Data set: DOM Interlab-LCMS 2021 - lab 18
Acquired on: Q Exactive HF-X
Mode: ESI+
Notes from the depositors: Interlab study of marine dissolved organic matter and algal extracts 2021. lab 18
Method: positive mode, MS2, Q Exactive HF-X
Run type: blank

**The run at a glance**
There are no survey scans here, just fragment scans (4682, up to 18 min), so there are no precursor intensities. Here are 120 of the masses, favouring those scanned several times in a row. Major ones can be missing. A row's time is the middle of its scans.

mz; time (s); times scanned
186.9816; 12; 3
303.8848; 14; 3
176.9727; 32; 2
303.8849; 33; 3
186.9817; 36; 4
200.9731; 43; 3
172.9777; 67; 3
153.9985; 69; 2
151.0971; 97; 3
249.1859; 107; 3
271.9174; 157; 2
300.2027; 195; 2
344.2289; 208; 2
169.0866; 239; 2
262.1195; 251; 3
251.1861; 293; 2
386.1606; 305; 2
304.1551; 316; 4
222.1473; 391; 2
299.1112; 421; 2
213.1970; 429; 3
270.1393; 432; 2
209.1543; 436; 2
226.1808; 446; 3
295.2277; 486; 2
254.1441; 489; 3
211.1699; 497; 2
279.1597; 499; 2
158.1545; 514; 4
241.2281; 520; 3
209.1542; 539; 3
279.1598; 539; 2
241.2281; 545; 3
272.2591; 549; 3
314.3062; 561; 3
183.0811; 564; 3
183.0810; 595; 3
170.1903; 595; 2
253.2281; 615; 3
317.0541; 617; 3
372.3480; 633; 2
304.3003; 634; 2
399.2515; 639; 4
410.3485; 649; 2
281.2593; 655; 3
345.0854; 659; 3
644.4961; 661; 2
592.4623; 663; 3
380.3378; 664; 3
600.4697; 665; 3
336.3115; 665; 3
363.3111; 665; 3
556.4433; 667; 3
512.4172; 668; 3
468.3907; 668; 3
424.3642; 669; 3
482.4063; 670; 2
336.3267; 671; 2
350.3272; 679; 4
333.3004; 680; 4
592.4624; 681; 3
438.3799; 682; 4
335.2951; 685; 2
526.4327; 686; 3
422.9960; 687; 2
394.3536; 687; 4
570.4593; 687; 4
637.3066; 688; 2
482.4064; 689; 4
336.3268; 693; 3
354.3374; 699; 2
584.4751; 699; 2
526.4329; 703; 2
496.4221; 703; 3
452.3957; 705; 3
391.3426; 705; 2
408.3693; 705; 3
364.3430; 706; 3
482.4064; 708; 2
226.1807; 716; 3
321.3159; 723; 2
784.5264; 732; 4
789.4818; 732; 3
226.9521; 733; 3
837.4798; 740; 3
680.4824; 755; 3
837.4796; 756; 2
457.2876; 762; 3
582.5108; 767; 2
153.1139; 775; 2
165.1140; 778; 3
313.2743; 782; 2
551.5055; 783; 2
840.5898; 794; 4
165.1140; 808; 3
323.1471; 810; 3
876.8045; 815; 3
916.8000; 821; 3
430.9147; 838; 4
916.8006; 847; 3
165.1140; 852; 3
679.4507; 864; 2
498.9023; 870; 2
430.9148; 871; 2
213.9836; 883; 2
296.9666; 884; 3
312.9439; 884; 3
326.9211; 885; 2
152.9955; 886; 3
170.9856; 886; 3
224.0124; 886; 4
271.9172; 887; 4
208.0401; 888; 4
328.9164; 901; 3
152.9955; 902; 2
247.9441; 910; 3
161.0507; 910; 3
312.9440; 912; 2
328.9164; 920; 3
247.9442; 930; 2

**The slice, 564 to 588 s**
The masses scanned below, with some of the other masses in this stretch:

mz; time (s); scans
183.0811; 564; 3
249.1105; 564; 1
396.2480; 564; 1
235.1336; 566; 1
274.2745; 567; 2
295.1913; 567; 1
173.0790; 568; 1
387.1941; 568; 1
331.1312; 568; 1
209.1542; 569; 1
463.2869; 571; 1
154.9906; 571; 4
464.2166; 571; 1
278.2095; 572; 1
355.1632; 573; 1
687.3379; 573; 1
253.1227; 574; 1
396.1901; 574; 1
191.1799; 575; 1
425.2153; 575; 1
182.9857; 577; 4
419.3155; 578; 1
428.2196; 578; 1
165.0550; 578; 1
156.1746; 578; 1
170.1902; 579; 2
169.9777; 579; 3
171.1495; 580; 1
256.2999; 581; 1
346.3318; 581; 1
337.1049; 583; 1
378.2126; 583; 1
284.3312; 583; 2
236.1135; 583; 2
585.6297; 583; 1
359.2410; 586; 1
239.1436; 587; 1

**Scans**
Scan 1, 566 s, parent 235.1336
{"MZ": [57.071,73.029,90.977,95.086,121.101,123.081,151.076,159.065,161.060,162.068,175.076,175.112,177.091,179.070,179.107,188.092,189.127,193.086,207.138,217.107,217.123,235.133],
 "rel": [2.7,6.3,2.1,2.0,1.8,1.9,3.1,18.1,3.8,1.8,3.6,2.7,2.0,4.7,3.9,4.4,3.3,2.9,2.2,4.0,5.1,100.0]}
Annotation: Likely formula C14H18O3 ([M+H]+, ion C14H19O3+).
Peak assignments:
m/z 235.133 precursor
m/z 217.123 C14H17O2+ (loss of H2O)
m/z 207.138 C13H19O2+ (loss of CO)
m/z 193.086 C11H13O3+ (loss of C3H6)
m/z 189.127 C13H17O+ (loss of CH2O2)
m/z 179.107 C11H15O2+ (loss of C3H4O)
m/z 179.070 C10H11O3+ (loss of C4H8)
m/z 177.091 C11H13O2+ (loss of C3H6O)
m/z 175.112 C12H15O+ (loss of C2H4O2)
m/z 175.076 C11H11O2+ (loss of C3H8O)
m/z 161.060 C10H9O2+ (loss of C4H10O)
m/z 151.076 C9H11O2+ (loss of C5H8O)
m/z 123.081 C8H11O+
m/z 121.101 C9H13+
m/z 95.086 C7H11+
m/z 73.029 C3H5O2+
m/z 57.071 C4H9+

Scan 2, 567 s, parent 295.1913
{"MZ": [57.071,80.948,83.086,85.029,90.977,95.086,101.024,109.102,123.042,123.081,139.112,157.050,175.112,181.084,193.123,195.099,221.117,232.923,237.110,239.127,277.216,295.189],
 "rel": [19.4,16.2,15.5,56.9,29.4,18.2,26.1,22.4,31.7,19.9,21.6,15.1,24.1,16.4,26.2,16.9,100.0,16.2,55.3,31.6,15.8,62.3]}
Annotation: The ion is C17H27O4+.
Peak assignments:
m/z 295.189 precursor
m/z 221.117 C13H17O3+ (loss of C4H10O)
m/z 193.123 C12H17O2+
m/z 175.112 C12H15O+
m/z 157.050 C7H9O4+
m/z 139.112 C9H15O+
m/z 123.081 C8H11O+
m/z 109.102 C8H13+
m/z 101.024 C4H5O3+
m/z 95.086 C7H11+
m/z 85.029 C4H5O2+
m/z 83.086 C6H11+
m/z 57.071 C4H9+

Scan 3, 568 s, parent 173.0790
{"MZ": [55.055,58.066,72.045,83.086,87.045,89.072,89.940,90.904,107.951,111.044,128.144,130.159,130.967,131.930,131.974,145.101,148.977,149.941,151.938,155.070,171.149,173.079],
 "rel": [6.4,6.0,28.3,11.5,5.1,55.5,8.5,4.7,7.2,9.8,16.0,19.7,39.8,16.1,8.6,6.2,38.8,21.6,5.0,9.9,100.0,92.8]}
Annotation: No formula scored well. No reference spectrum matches.

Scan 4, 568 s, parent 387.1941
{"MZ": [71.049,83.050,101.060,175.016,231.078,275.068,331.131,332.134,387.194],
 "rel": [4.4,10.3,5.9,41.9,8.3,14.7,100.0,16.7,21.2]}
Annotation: Best ion formula, uncertain: C21H27N2O5+.
Peak assignments:
m/z 387.194 precursor
m/z 331.131 C17H19N2O5+ (loss of C4H8)
m/z 275.068 C13H11N2O5+
m/z 101.060 C5H9O2+
m/z 83.050 C5H7O+
m/z 71.049 C4H7O+

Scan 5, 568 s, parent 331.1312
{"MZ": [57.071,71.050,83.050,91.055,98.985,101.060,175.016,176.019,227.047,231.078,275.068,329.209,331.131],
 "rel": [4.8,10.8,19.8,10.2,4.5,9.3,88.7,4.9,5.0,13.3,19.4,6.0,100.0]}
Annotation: Losses from the precursor: C4H8 to 275.068. Candidate ion formulas, none certain: C15H24O6P+ 0.62; C20H20NaO3+ 0.17. The first would be C15H23O6P as [M+H]+. Under C15H24O6P+: assigned ions: 275.068 C11H16O6P+, 231.078 C10H16O4P+, 227.047 C10H12O4P+, 175.016 C6H8O4P+, 101.060 C5H9O2+, 98.985 H4O4P+, 91.055 C7H7+, 83.050 C5H7O+, 71.050 C4H7O+, 57.071 C4H9+. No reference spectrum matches.

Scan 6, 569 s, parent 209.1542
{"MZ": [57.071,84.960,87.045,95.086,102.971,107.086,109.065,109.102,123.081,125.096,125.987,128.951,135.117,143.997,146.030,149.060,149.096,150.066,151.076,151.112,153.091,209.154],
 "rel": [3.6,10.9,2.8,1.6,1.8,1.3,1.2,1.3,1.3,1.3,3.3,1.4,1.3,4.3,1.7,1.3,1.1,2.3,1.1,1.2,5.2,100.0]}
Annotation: Likely formula C13H20O2 ([M+H]+, ion C13H21O2+).

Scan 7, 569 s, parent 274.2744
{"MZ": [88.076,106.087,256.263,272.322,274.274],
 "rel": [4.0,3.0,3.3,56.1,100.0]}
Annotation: Small ions: 106.087 C4H12NO2+, 88.076 C4H10NO+. No formula scored well. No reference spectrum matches.

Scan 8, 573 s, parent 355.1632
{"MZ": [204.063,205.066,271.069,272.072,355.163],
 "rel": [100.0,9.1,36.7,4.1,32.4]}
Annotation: [M+Na]+ of C18H24N2O4: Isoxaben, CCC(C)(CC)c1cc(NC(=O)c2c(OC)cccc2OC)on1. Likely class: Benzene and substituted derivatives.
Peak assignments:
m/z 355.163 precursor
m/z 271.069 C12H12N2NaO4+ (loss of C6H12)
m/z 204.063 C9H11NNaO3+
Chance of each structure for C18H24N2O4 [M+Na]+:
0.92 Isoxaben, CCC(C)(CC)c1cc(NC(=O)c2c(OC)cccc2OC)on1
0.08 other

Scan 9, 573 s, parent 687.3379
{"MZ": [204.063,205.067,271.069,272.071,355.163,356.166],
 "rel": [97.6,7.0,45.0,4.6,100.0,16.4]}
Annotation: Comes out with scan 8, and together they fit one molecule, C18H24N2O4, as [M+Na]+ there and [2M+Na]+ here. The ion is then C36H48N4NaO8+.
Peak assignments:
m/z 355.163 C15H23N4O6+
m/z 271.069 C9H11N4O6+

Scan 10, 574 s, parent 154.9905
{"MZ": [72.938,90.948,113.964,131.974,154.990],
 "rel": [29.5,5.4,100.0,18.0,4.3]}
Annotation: Reads as inorganic or metal-containing ion.

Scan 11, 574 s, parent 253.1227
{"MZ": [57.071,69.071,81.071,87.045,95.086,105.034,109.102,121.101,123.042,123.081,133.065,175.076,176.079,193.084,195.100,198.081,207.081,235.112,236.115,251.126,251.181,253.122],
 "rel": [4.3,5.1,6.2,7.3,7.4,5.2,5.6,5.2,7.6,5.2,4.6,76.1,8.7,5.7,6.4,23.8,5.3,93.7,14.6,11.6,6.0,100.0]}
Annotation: Likely formula C17H16O2 ([M+H]+, ion C17H17O2+).
Peak assignments:
m/z 253.122 precursor
m/z 235.112 C17H15O+ (loss of H2O)
m/z 207.081 C15H11O+ (loss of C2H6O)
m/z 175.076 C11H11O2+ (loss of C6H6)
m/z 133.065 C9H9O+
m/z 123.081 C8H11O+
m/z 121.101 C9H13+
m/z 105.034 C7H5O+
m/z 95.086 C7H11+
m/z 87.045 C4H7O2+
m/z 81.071 C6H9+
m/z 69.071 C5H9+
m/z 57.071 C4H9+

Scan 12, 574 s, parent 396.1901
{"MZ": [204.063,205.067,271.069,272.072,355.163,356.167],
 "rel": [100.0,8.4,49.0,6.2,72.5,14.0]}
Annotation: Best ion formula, uncertain: C20H27N3NaO4+.
Peak assignments:
m/z 355.163 C18H24N2NaO4+ (loss of C2H3N)
m/z 271.069 C12H12N2NaO4+
m/z 204.063 C9H11NNaO3+

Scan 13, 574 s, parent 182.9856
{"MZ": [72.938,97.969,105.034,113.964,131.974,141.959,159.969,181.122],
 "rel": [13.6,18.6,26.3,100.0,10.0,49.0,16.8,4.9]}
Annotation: Reads as inorganic or metal-containing ion.

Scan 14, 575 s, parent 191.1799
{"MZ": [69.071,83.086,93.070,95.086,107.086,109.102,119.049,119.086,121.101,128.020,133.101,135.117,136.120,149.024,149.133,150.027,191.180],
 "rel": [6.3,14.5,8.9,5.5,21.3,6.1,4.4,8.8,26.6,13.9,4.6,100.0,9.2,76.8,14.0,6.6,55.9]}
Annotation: The ion is C14H23+.
Peak assignments:
m/z 191.180 precursor
m/z 149.133 C11H17+ (loss of C3H6)
m/z 135.117 C10H15+ (loss of C4H8)
m/z 133.101 C10H13+ (loss of C4H10)
m/z 121.101 C9H13+ (loss of C5H10)
m/z 119.086 C9H11+ (loss of C5H12)
m/z 109.102 C8H13+ (loss of C6H10)
m/z 107.086 C8H11+ (loss of C6H12)
m/z 95.086 C7H11+ (loss of C7H12)
m/z 93.070 C7H9+ (loss of C7H14)
m/z 83.086 C6H11+
m/z 69.071 C5H9+

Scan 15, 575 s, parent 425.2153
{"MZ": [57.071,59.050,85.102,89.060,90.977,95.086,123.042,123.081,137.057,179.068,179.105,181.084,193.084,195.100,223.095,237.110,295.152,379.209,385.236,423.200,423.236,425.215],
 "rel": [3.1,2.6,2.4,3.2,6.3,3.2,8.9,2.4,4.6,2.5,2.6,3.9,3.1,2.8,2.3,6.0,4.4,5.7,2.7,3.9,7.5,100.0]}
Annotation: Best ion formula, uncertain: C20H34NaO8+.
Peak assignments:
m/z 425.215 precursor
m/z 379.209 C19H32NaO6+ (loss of CH2O2)
m/z 295.152 C14H24NaO5+
m/z 237.110 C11H18NaO4+
m/z 223.095 C10H16NaO4+
m/z 195.100 C9H16NaO3+
m/z 193.084 C9H14NaO3+
m/z 181.084 C8H14NaO3+
m/z 179.105 C9H16NaO2+
m/z 179.068 C8H12NaO3+
m/z 137.057 C6H10NaO2+
m/z 123.081 C8H11O+
m/z 123.042 C5H8NaO2+
m/z 95.086 C7H11+
m/z 89.060 C4H9O2+
m/z 85.102 C6H13+
m/z 59.050 C3H7O+
m/z 57.071 C4H9+

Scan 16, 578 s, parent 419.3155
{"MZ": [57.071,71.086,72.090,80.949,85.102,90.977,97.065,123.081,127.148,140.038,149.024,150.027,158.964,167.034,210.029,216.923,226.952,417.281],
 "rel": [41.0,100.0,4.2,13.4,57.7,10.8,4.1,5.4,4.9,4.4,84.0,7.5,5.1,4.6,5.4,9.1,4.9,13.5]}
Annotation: Likely formula C26H42O4 ([M+H]+, ion C26H43O4+).
Peak assignments:
m/z 167.034 C8H7O4+
m/z 149.024 C8H5O3+
m/z 127.148 C9H19+
m/z 123.081 C8H11O+
m/z 97.065 C6H9O+
m/z 85.102 C6H13+
m/z 71.086 C5H11+
m/z 57.071 C4H9+

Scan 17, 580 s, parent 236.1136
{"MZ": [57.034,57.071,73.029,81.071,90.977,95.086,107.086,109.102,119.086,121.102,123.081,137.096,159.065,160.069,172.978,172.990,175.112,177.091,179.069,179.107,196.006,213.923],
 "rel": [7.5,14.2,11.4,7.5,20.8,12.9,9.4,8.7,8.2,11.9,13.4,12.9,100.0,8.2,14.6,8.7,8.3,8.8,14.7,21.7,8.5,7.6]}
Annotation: [M+NH4]+ of C9H14O6; best candidate, uncertain: triacetin, CC(=O)OCC(COC(C)=O)OC(C)=O.
Peak assignments:
m/z 159.065 C7H11O4+ (loss of C2H7NO2)
m/z 123.081 C8H11O+
m/z 109.102 C8H13+
m/z 107.086 C8H11+
m/z 95.086 C7H11+
m/z 81.071 C6H9+
m/z 73.029 C3H5O2+
m/z 57.071 C4H9+
m/z 57.034 C3H5O+
Chance of each structure for C9H14O6 [M+NH4]+:
0.57 triacetin, CC(=O)OCC(COC(C)=O)OC(C)=O
0.04 dimethyl 3-acetyloxypentanedioate, COC(=O)CC(CC(=O)OC)OC(C)=O
0.39 other

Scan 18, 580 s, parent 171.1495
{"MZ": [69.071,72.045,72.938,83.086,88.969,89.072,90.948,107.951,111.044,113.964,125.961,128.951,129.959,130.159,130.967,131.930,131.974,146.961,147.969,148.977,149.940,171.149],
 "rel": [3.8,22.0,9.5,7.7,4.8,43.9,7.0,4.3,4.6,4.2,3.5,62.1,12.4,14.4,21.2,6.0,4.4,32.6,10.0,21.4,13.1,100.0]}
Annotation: Best ion formula, uncertain: C9H19N2O+. The call may need more than this one scan. Much of the strong signal is not assigned to this ion.

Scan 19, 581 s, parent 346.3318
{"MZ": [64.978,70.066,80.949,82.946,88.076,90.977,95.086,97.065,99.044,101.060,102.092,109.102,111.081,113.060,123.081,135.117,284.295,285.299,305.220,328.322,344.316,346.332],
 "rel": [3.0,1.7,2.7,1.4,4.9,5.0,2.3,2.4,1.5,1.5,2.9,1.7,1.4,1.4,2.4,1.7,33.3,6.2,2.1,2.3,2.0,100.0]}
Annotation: Candidate ion formulas, none certain: C20H44NO3+ 0.75. Under C20H44NO3+: peaks explained: 328.322 C20H42NO2+, 284.295 C18H38NO+, 135.117 C10H15+, 123.081 C8H11O+, 113.060 C6H9O2+, 111.081 C7H11O+, 109.102 C8H13+, 102.092 C5H12NO+, 101.060 C5H9O2+, 99.044 C5H7O2+, 97.065 C6H9O+, 95.086 C7H11+, 88.076 C4H10NO+, 70.066 C4H8N+. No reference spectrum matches.

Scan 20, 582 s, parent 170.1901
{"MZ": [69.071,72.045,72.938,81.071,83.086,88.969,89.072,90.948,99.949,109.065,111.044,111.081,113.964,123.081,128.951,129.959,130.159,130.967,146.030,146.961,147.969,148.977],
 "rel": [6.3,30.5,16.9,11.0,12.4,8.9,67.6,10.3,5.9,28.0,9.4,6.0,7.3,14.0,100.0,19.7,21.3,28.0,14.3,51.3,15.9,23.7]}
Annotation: Best ion formula, uncertain: C11H24N+. The call may need more than this one scan. Much of the strong signal is not assigned to this ion.

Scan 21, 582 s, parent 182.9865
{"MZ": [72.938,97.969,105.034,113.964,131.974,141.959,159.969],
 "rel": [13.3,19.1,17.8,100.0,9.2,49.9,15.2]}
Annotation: Reads as inorganic or metal-containing ion.

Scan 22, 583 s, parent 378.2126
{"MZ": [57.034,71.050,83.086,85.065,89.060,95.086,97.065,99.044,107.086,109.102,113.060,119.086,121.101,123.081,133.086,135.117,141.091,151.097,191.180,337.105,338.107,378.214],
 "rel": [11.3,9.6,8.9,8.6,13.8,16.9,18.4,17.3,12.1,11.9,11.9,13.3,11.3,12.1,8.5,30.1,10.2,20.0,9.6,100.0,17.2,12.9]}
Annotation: Small ions: 135.117 C10H15+, 123.081 C8H11O+, 121.101 C9H13+, 119.086 C9H11+, 113.060 C6H9O2+, 109.102 C8H13+, 107.086 C8H11+, 99.044 C5H7O2+, 97.065 C6H9O+, 95.086 C7H11+, 89.060 C4H9O2+, 85.065 C5H9O+, 83.086 C6H11+, 71.050 C4H7O+, 57.034 C3H5O+. No formula scored well. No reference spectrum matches.

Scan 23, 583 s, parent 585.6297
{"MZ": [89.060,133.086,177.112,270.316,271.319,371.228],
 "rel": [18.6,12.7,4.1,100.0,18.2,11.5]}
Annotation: Small ions: 133.086 C6H13O3+, 89.060 C4H9O2+. Commonly read as 89.060 (polyethylene glycol unit), though other structures fit. No formula scored well. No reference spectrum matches.

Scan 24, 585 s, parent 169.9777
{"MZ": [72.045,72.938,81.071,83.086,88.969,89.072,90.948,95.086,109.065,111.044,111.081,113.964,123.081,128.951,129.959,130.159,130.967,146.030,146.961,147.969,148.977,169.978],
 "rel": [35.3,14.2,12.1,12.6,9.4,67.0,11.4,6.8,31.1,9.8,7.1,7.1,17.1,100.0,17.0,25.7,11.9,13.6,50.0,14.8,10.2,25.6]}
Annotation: Reads as iron adduct ion (FeC4H6N2O2+).

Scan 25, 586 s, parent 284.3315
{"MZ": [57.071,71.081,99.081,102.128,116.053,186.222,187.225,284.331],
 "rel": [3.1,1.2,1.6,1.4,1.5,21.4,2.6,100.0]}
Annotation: Best ion formula, uncertain: C19H42N+.
Peak assignments:
m/z 284.331 precursor
m/z 186.222 C12H28N+ (loss of C7H14)
m/z 102.128 C6H16N+
m/z 57.071 C4H9+

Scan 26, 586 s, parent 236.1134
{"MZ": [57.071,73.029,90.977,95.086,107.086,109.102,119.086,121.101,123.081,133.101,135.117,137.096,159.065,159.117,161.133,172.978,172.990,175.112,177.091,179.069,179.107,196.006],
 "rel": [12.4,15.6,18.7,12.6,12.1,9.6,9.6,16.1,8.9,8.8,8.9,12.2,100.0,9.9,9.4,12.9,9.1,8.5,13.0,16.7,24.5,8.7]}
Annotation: Best ion formula, uncertain: C9H18NO6+.
Peak assignments:
m/z 159.065 C7H11O4+ (loss of C2H7NO2)
m/z 123.081 C8H11O+
m/z 109.102 C8H13+
m/z 107.086 C8H11+
m/z 95.086 C7H11+
m/z 73.029 C3H5O2+
m/z 57.071 C4H9+

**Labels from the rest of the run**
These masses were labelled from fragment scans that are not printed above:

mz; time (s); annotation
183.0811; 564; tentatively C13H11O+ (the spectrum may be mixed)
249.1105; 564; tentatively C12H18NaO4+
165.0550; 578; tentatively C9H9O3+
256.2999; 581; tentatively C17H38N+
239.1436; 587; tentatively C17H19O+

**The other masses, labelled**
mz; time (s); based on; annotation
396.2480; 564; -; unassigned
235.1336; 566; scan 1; probably C14H18O3 [M+H]+
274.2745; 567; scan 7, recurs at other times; unassigned (perhaps background, or a peak's tail)
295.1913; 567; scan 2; C17H27O4+
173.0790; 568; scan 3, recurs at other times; unassigned (perhaps background, or a peak's tail)
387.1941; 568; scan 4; tentatively C21H27N2O5+
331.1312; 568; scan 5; unassigned
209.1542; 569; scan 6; probably C13H20O2 [M+H]+
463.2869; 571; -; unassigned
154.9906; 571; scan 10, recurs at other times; probably an inorganic or metal-containing ion (perhaps background, or a peak's tail)
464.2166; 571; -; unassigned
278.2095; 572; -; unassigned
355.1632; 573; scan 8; Isoxaben, C18H24N2O4 [M+Na]+
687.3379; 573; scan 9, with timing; probably [2M+Na]+ of the molecule that gives 355.1632 (Isoxaben)
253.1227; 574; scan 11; probably C17H16O2 [M+H]+
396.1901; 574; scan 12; tentatively C20H27N3NaO4+
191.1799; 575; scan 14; C14H23+
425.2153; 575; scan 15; tentatively C20H34NaO8+
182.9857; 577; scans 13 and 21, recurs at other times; probably an inorganic or metal-containing ion (perhaps background, or a peak's tail)
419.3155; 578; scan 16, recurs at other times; probably C26H42O4 [M+H]+ (perhaps background, or a peak's tail)
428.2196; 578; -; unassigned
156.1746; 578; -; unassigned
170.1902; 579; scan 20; tentatively C11H24N+ (the spectrum may be mixed)
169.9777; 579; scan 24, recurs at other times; probably an iron adduct ion (perhaps background, or a peak's tail)
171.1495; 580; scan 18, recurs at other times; tentatively C9H19N2O+ (the spectrum may be mixed) (perhaps background, or a peak's tail)
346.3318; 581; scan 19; unassigned
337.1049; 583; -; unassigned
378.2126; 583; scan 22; unassigned
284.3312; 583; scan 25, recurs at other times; tentatively C19H42N+ (perhaps background, or a peak's tail)
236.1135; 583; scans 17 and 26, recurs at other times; tentatively triacetin, C9H14O6 [M+NH4]+ (perhaps background, or a peak's tail)
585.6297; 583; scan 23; unassigned
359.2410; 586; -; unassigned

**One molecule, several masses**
- At 573 s, 2 masses probably come from one molecule, Isoxaben (C18H24N2O4): 355.1632 [M+Na]+ and 687.3379 [2M+Na]+.